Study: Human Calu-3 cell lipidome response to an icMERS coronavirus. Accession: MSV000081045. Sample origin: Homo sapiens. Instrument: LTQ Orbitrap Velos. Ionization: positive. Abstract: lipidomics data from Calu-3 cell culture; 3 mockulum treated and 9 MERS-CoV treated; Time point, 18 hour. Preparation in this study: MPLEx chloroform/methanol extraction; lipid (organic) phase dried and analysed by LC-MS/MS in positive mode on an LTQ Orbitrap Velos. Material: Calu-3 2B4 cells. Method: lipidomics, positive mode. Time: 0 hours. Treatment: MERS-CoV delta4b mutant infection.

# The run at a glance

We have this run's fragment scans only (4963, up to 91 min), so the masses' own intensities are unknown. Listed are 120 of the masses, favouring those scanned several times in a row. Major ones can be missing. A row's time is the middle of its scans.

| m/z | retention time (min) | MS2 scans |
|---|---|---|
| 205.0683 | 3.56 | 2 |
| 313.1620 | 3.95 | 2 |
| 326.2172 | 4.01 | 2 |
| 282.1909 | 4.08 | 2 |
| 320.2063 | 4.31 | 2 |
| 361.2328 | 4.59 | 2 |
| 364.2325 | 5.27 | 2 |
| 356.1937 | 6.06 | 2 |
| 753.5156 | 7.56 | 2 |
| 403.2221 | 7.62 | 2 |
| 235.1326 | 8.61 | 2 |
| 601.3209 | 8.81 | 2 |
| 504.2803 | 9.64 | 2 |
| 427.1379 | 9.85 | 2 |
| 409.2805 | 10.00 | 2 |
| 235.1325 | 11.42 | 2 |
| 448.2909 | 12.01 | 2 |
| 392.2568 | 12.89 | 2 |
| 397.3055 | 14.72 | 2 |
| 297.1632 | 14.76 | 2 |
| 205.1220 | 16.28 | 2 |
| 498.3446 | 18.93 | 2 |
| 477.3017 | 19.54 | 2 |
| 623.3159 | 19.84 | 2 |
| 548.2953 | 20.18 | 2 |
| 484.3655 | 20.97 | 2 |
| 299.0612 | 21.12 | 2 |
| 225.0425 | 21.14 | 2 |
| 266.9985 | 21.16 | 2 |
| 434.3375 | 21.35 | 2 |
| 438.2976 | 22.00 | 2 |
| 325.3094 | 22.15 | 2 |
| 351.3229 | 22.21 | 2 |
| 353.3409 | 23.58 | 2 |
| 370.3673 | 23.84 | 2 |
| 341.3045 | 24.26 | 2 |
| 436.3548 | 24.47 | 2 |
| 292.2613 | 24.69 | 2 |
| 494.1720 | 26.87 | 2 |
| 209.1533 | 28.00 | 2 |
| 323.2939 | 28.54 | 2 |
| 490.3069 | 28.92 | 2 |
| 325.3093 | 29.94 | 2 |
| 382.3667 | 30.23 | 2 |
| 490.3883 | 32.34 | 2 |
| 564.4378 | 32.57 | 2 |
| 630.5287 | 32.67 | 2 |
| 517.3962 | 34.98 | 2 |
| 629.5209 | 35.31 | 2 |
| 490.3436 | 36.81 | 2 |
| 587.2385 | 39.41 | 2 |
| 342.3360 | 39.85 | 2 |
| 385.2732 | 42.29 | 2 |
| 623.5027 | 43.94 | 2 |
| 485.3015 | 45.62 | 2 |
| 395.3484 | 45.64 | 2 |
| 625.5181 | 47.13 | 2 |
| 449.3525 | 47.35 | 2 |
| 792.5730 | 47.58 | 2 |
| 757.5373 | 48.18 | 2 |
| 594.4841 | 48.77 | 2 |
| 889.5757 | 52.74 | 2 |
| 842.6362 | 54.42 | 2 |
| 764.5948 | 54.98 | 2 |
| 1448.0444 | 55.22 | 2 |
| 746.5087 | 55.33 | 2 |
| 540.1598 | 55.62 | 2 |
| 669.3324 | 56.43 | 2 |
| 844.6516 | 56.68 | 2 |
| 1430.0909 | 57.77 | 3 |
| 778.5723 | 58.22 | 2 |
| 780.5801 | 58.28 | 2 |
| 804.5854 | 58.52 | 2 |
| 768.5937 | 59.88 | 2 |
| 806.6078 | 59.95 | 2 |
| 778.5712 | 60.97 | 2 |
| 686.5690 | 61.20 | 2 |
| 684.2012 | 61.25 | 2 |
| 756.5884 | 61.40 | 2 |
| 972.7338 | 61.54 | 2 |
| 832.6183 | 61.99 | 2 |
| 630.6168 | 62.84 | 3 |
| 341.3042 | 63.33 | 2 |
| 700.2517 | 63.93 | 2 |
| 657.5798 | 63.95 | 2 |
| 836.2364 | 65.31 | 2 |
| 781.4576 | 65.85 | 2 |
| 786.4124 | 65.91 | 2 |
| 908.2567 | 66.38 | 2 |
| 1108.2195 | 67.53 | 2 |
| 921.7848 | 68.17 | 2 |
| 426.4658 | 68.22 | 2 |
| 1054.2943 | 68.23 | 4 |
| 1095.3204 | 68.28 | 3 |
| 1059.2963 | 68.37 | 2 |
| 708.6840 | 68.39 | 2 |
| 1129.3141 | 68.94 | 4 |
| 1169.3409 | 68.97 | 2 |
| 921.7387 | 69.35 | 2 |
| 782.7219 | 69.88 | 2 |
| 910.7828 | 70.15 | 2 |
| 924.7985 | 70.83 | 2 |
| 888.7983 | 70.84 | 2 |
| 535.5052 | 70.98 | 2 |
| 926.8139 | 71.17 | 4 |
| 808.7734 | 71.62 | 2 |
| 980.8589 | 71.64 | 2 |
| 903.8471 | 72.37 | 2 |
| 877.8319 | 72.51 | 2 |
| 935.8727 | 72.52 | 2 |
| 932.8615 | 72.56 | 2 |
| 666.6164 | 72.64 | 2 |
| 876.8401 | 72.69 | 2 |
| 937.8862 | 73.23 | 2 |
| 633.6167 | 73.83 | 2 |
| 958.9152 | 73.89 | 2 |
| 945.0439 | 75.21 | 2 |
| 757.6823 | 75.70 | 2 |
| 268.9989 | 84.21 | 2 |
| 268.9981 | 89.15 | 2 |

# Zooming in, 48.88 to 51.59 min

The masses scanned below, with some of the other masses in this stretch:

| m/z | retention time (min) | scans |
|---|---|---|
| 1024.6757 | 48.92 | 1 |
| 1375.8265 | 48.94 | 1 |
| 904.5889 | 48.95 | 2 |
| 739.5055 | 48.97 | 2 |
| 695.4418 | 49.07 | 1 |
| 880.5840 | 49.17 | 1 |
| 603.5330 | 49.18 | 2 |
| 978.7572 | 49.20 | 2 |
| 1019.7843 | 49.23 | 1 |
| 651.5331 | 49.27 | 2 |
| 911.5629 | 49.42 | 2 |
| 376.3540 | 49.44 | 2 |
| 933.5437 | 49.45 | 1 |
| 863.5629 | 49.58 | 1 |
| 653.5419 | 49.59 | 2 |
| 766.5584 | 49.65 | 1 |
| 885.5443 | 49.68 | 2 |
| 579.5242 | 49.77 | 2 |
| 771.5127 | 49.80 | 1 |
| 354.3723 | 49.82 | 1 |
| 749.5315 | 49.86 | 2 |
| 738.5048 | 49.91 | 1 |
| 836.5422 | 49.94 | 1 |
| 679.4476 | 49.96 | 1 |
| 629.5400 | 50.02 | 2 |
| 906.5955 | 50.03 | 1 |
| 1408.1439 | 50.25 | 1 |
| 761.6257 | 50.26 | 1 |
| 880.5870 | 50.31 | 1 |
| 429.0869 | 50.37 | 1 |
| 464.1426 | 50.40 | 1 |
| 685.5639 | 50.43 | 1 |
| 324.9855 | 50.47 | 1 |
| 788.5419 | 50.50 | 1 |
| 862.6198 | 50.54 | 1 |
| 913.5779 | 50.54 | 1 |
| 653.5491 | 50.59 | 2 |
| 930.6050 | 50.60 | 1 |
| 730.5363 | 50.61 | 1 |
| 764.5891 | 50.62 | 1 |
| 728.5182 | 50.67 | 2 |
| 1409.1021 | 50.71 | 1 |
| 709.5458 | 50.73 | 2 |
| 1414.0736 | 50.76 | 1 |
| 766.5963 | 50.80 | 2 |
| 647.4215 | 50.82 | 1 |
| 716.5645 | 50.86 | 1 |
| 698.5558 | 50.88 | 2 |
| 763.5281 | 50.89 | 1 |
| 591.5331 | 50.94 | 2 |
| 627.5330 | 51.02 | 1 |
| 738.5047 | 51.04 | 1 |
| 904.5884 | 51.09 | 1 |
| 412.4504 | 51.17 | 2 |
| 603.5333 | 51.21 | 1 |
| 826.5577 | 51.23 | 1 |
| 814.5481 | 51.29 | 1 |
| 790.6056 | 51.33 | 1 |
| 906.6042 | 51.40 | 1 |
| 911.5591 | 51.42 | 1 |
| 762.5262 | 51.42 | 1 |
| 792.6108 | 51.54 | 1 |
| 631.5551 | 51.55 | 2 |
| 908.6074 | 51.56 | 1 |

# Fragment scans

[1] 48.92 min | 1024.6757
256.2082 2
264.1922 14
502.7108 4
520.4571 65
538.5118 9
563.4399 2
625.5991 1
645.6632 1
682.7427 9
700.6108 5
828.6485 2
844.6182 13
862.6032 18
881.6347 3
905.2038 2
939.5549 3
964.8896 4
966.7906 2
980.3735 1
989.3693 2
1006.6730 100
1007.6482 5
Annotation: Fragments: 1006.6730 C52H96NO17+, 862.6032 C49H84NO11+, 844.6182 C46H86NO12+. Ion formula probably C52H98NO18+. Class: Sphingolipids.
Chance of each structure for C52H97NO18 [M+H]+:
  CCCCCCCCCCCCCC=CC(O)C(COC1OC(CO)C(OC2OC(CO)C(OC3OC(CO)C(O)C(O)C3O)C(O)C2O)C(O)C1O)NC(=O)CCCCCCCCCCCCCCC 0.27
  CCCCCCCCCCCCCC=CC(O)C(COC1OC(COC2OC(COC3OC(CO)C(O)C(O)C3O)C(O)C(O)C2O)C(O)C(O)C1O)NC(=O)CCCCCCCCCCCCCCC 0.05
  something else 0.68

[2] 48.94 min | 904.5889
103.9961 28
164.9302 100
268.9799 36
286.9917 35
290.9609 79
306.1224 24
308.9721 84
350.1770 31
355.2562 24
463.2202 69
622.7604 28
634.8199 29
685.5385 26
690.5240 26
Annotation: Assigned ions: 690.5240 C41H73NO5P+, 350.1770 C22H24NO3+. Ion formula probably C47H87NO13P+.

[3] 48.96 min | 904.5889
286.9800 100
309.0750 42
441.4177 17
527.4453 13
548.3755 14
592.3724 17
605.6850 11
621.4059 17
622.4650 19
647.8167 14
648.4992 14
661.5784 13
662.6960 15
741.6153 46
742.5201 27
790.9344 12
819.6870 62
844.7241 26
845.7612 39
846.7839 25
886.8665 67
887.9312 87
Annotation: Assigned product ions: 742.5201 C44H73NO6P+, 741.6153 C44H86O6P+, 286.9800 C6H8O11P+. Ion formula probably C47H87NO13P+.

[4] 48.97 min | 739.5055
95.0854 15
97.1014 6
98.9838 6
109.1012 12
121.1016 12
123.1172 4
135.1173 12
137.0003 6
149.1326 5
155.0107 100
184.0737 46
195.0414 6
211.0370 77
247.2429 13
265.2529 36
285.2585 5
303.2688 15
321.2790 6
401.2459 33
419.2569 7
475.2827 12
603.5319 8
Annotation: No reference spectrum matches. Formula candidates: C45H72O6P+ 0.21. By mass alone: 135.1173 C10H15+, 121.1016 C9H13+, 109.1012 C8H13+, 97.1014 C7H13+, 95.0854 C7H11+.

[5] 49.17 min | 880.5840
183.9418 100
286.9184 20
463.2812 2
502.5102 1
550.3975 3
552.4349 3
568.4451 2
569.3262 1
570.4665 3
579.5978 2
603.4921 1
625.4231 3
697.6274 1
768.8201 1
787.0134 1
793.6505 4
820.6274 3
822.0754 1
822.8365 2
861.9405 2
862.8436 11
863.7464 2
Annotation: Ion formula probably C45H87NO13P+. This ion alone may not settle the call.

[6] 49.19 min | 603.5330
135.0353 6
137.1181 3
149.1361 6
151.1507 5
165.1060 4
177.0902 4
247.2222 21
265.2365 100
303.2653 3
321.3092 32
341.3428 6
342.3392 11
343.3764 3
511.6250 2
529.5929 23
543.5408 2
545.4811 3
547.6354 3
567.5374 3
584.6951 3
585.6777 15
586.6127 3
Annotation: Ion formula probably C39H71O4+. Much of the strong signal is not assigned to this ion.

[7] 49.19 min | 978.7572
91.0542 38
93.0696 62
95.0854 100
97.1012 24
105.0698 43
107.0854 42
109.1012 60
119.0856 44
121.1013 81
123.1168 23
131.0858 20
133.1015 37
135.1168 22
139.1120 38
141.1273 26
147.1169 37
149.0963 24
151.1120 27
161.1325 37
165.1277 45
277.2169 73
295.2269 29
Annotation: Assigned product ions: 121.1013 C9H13+, 95.0854 C7H11+. Ion C57H104NO11+, likely [M+NH4]+ of C57H100O11; structure open.

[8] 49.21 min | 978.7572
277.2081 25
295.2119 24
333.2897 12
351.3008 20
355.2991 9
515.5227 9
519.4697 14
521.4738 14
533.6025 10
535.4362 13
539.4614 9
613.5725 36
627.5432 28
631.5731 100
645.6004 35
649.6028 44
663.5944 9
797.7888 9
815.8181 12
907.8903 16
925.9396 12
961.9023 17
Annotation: Ion formula probably C57H104NO11+. This scan alone may not settle the call.

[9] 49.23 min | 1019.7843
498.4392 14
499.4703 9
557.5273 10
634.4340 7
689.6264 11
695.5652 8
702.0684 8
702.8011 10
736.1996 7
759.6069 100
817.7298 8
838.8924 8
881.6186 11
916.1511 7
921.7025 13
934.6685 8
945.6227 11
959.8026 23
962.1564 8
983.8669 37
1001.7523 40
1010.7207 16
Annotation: Ion formula probably C59H107N2O11+. This ion alone may not settle the call.

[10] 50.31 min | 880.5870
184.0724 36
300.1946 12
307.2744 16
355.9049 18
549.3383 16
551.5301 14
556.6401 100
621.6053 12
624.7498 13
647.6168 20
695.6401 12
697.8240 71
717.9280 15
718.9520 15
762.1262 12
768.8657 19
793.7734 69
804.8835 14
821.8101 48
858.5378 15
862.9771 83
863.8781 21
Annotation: Ion formula probably C45H87NO13P+. This scan alone may not settle the call. Much of the strong signal is not assigned to this ion.

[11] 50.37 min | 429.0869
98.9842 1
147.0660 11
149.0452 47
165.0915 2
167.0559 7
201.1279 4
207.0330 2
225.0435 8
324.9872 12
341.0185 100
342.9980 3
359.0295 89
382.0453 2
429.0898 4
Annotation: Likely siloxane background ion.

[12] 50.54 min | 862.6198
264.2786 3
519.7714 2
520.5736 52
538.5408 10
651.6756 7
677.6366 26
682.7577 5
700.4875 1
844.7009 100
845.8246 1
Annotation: Ion formula probably C46H88NO13+. This scan alone may not settle the call. Much of the strong signal is not assigned to this ion.

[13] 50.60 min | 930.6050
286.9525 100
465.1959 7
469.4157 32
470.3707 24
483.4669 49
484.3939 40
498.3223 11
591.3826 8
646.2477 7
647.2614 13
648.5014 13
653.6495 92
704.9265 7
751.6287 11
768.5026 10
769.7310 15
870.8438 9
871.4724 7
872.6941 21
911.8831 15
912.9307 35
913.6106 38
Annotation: Ion formula probably C49H89NO13P+. This scan alone may not settle the call.

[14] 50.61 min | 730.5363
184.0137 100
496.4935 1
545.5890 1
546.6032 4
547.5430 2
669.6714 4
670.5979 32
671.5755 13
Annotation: Ion formula probably C40H77NO8P+. Class: Glycerophospholipids. This scan alone may not settle the call.

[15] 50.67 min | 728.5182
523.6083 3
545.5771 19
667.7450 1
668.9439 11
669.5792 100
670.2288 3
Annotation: Ion formula C38H76NNaO8P+; adduct and structure open. This scan alone may not settle the call. Much of the strong signal is not assigned to this ion.

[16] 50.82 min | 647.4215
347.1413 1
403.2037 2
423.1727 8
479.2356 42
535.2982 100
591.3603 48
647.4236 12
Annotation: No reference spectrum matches. Formula candidates: C41H60O4P+ 0.32. Neutral losses: C4H8 to 591.3603.

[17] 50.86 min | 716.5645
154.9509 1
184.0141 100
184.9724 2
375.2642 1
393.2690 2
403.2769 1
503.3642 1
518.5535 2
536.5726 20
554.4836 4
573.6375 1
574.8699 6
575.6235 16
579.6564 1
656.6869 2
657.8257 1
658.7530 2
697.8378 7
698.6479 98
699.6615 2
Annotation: Ion formula probably C40H78NO9+. This scan alone may not settle the call.

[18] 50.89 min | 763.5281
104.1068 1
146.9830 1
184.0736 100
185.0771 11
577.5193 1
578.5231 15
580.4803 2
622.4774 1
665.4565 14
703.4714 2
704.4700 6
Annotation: [M+H]+ of PS 34:1, C40H76NO10P. What was isolated is the M+1 isotope of that ion.

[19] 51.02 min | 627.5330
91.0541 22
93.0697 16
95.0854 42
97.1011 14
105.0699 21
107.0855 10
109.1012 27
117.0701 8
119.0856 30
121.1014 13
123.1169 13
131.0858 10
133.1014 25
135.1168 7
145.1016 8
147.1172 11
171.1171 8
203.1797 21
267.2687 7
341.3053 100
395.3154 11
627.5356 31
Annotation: Fragments: 341.3053 C21H41O3+, 95.0854 C7H11+. Ion formula probably C41H71O4+.

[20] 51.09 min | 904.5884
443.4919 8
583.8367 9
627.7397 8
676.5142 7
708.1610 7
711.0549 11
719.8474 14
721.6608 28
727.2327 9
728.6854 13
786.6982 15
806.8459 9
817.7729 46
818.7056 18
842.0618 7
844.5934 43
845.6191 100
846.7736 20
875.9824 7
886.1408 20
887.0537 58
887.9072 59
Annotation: Ion formula probably C47H87NO13P+.

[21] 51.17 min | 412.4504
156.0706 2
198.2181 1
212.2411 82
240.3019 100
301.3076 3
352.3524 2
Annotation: Ion formula C27H58NO+; adduct and structure open. This scan alone may not settle the call. Much of the strong signal is not assigned to this ion.

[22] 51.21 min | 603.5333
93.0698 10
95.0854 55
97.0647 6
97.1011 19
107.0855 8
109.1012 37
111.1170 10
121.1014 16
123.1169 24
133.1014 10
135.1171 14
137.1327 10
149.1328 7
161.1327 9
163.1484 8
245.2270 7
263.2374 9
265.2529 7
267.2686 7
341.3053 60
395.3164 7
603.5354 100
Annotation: Peaks explained: 341.3053 C21H41O3+, 109.1012 C8H13+, 95.0854 C7H11+. Ion C39H71O4+, likely [M+H-H2O]+ of C39H72O5; structure open.

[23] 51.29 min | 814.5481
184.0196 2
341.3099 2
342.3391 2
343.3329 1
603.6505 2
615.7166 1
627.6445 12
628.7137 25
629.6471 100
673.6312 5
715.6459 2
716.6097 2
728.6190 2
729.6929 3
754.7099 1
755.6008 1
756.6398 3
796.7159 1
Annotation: Ion formula probably C44H79NO10P+. What was isolated is the M+2 isotope of that ion.

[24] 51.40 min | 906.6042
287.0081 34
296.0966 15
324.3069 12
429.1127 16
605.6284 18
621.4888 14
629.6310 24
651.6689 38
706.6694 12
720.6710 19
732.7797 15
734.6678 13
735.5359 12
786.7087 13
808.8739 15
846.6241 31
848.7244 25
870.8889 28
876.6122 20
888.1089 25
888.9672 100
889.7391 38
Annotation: Ion formula probably C47H89NO13P+. This scan alone may not settle the call.

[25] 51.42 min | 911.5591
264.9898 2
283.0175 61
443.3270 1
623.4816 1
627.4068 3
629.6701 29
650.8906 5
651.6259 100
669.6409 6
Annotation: Ion formula C47H85NaO13P+; adduct and structure open. This scan alone may not settle the call.

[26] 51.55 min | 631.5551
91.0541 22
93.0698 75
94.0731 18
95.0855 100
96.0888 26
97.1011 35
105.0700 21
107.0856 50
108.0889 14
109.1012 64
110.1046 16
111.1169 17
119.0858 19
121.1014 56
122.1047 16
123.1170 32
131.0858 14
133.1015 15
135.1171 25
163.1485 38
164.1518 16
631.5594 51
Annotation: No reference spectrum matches. Formula candidates: C43H71N2O+ 0.22. By mass alone: 121.1014 C9H13+, 109.1012 C8H13+, 107.0856 C8H11+, 95.0855 C7H11+, 93.0698 C7H9+.

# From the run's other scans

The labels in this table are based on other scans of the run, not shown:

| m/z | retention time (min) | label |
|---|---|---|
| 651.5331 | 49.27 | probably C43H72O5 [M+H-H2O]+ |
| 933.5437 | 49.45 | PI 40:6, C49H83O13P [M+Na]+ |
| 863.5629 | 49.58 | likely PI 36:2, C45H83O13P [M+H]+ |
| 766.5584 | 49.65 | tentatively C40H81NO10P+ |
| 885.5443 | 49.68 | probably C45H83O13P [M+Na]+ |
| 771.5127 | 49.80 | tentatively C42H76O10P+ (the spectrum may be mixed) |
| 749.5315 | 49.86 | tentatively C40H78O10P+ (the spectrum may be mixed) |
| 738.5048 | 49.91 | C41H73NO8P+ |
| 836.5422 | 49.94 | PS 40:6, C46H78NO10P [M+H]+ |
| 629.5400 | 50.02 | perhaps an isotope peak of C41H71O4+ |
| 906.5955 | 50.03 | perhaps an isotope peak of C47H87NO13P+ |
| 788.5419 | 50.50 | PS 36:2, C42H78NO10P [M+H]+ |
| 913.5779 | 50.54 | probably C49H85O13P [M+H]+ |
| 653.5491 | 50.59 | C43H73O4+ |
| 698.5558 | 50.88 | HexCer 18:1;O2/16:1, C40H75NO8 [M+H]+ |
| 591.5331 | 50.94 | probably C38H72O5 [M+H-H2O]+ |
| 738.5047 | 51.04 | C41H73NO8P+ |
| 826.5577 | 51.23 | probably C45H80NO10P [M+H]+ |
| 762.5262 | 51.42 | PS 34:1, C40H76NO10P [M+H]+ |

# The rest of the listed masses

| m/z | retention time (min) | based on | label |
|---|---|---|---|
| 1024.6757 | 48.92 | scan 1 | tentatively C52H98NO18+ |
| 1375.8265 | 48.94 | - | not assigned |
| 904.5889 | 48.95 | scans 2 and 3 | tentatively C47H87NO13P+ |
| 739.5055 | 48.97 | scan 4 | not assigned |
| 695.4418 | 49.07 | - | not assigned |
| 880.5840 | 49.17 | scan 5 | tentatively C45H87NO13P+ |
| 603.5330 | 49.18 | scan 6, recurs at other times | tentatively C39H71O4+ (the spectrum may be mixed) (perhaps background, or a peak's tail) |
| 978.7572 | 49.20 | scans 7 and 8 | probably C57H100O11 [M+NH4]+ |
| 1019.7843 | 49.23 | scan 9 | tentatively C59H107N2O11+ |
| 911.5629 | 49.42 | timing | probably [M+H]+ of the molecule that gives 933.5437 (PI 40:6) |
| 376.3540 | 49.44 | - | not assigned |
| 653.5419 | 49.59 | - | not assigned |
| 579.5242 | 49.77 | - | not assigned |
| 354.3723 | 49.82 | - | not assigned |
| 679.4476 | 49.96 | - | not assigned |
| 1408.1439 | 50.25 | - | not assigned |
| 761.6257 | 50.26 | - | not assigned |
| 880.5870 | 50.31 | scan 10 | tentatively C45H87NO13P+ (the spectrum may be mixed) |
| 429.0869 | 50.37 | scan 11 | probably a siloxane background ion |
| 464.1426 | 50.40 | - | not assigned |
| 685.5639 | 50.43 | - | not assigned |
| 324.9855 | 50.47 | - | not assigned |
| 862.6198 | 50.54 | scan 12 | tentatively C46H88NO13+ (the spectrum may be mixed) |
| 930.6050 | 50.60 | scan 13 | tentatively C49H89NO13P+ |
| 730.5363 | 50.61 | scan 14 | tentatively C40H77NO8P+ |
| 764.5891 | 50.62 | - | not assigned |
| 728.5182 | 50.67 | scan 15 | probably C38H76NNaO8P+ (the spectrum may be mixed) |
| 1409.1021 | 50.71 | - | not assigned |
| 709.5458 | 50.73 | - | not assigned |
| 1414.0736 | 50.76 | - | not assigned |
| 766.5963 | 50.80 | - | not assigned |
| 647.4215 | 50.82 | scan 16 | not assigned |
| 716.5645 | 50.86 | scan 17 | tentatively C40H78NO9+ |
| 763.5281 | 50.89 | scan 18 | perhaps an isotope peak of C40H77NO10P+ |
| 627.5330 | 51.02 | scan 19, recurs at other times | tentatively C41H71O4+ (perhaps background, or a peak's tail) |
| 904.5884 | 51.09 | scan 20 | tentatively C47H87NO13P+ |
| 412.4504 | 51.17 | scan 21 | probably C27H58NO+ (the spectrum may be mixed) |
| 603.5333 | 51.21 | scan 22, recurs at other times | probably C39H72O5 [M+H-H2O]+ (perhaps background, or a peak's tail) |
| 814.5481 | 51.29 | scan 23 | perhaps an isotope peak of C44H79NO10P+ |
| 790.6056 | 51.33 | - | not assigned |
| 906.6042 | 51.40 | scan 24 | tentatively C47H89NO13P+ |
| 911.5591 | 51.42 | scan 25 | probably C47H85NaO13P+ |
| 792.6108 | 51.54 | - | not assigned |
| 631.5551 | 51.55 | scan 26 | not assigned |
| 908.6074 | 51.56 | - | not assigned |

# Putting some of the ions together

- At 49.45 min, 2 masses probably come from one molecule, PI 40:6 (C49H83O13P): 933.5437 [M+Na]+ and 911.5629 [M+H]+.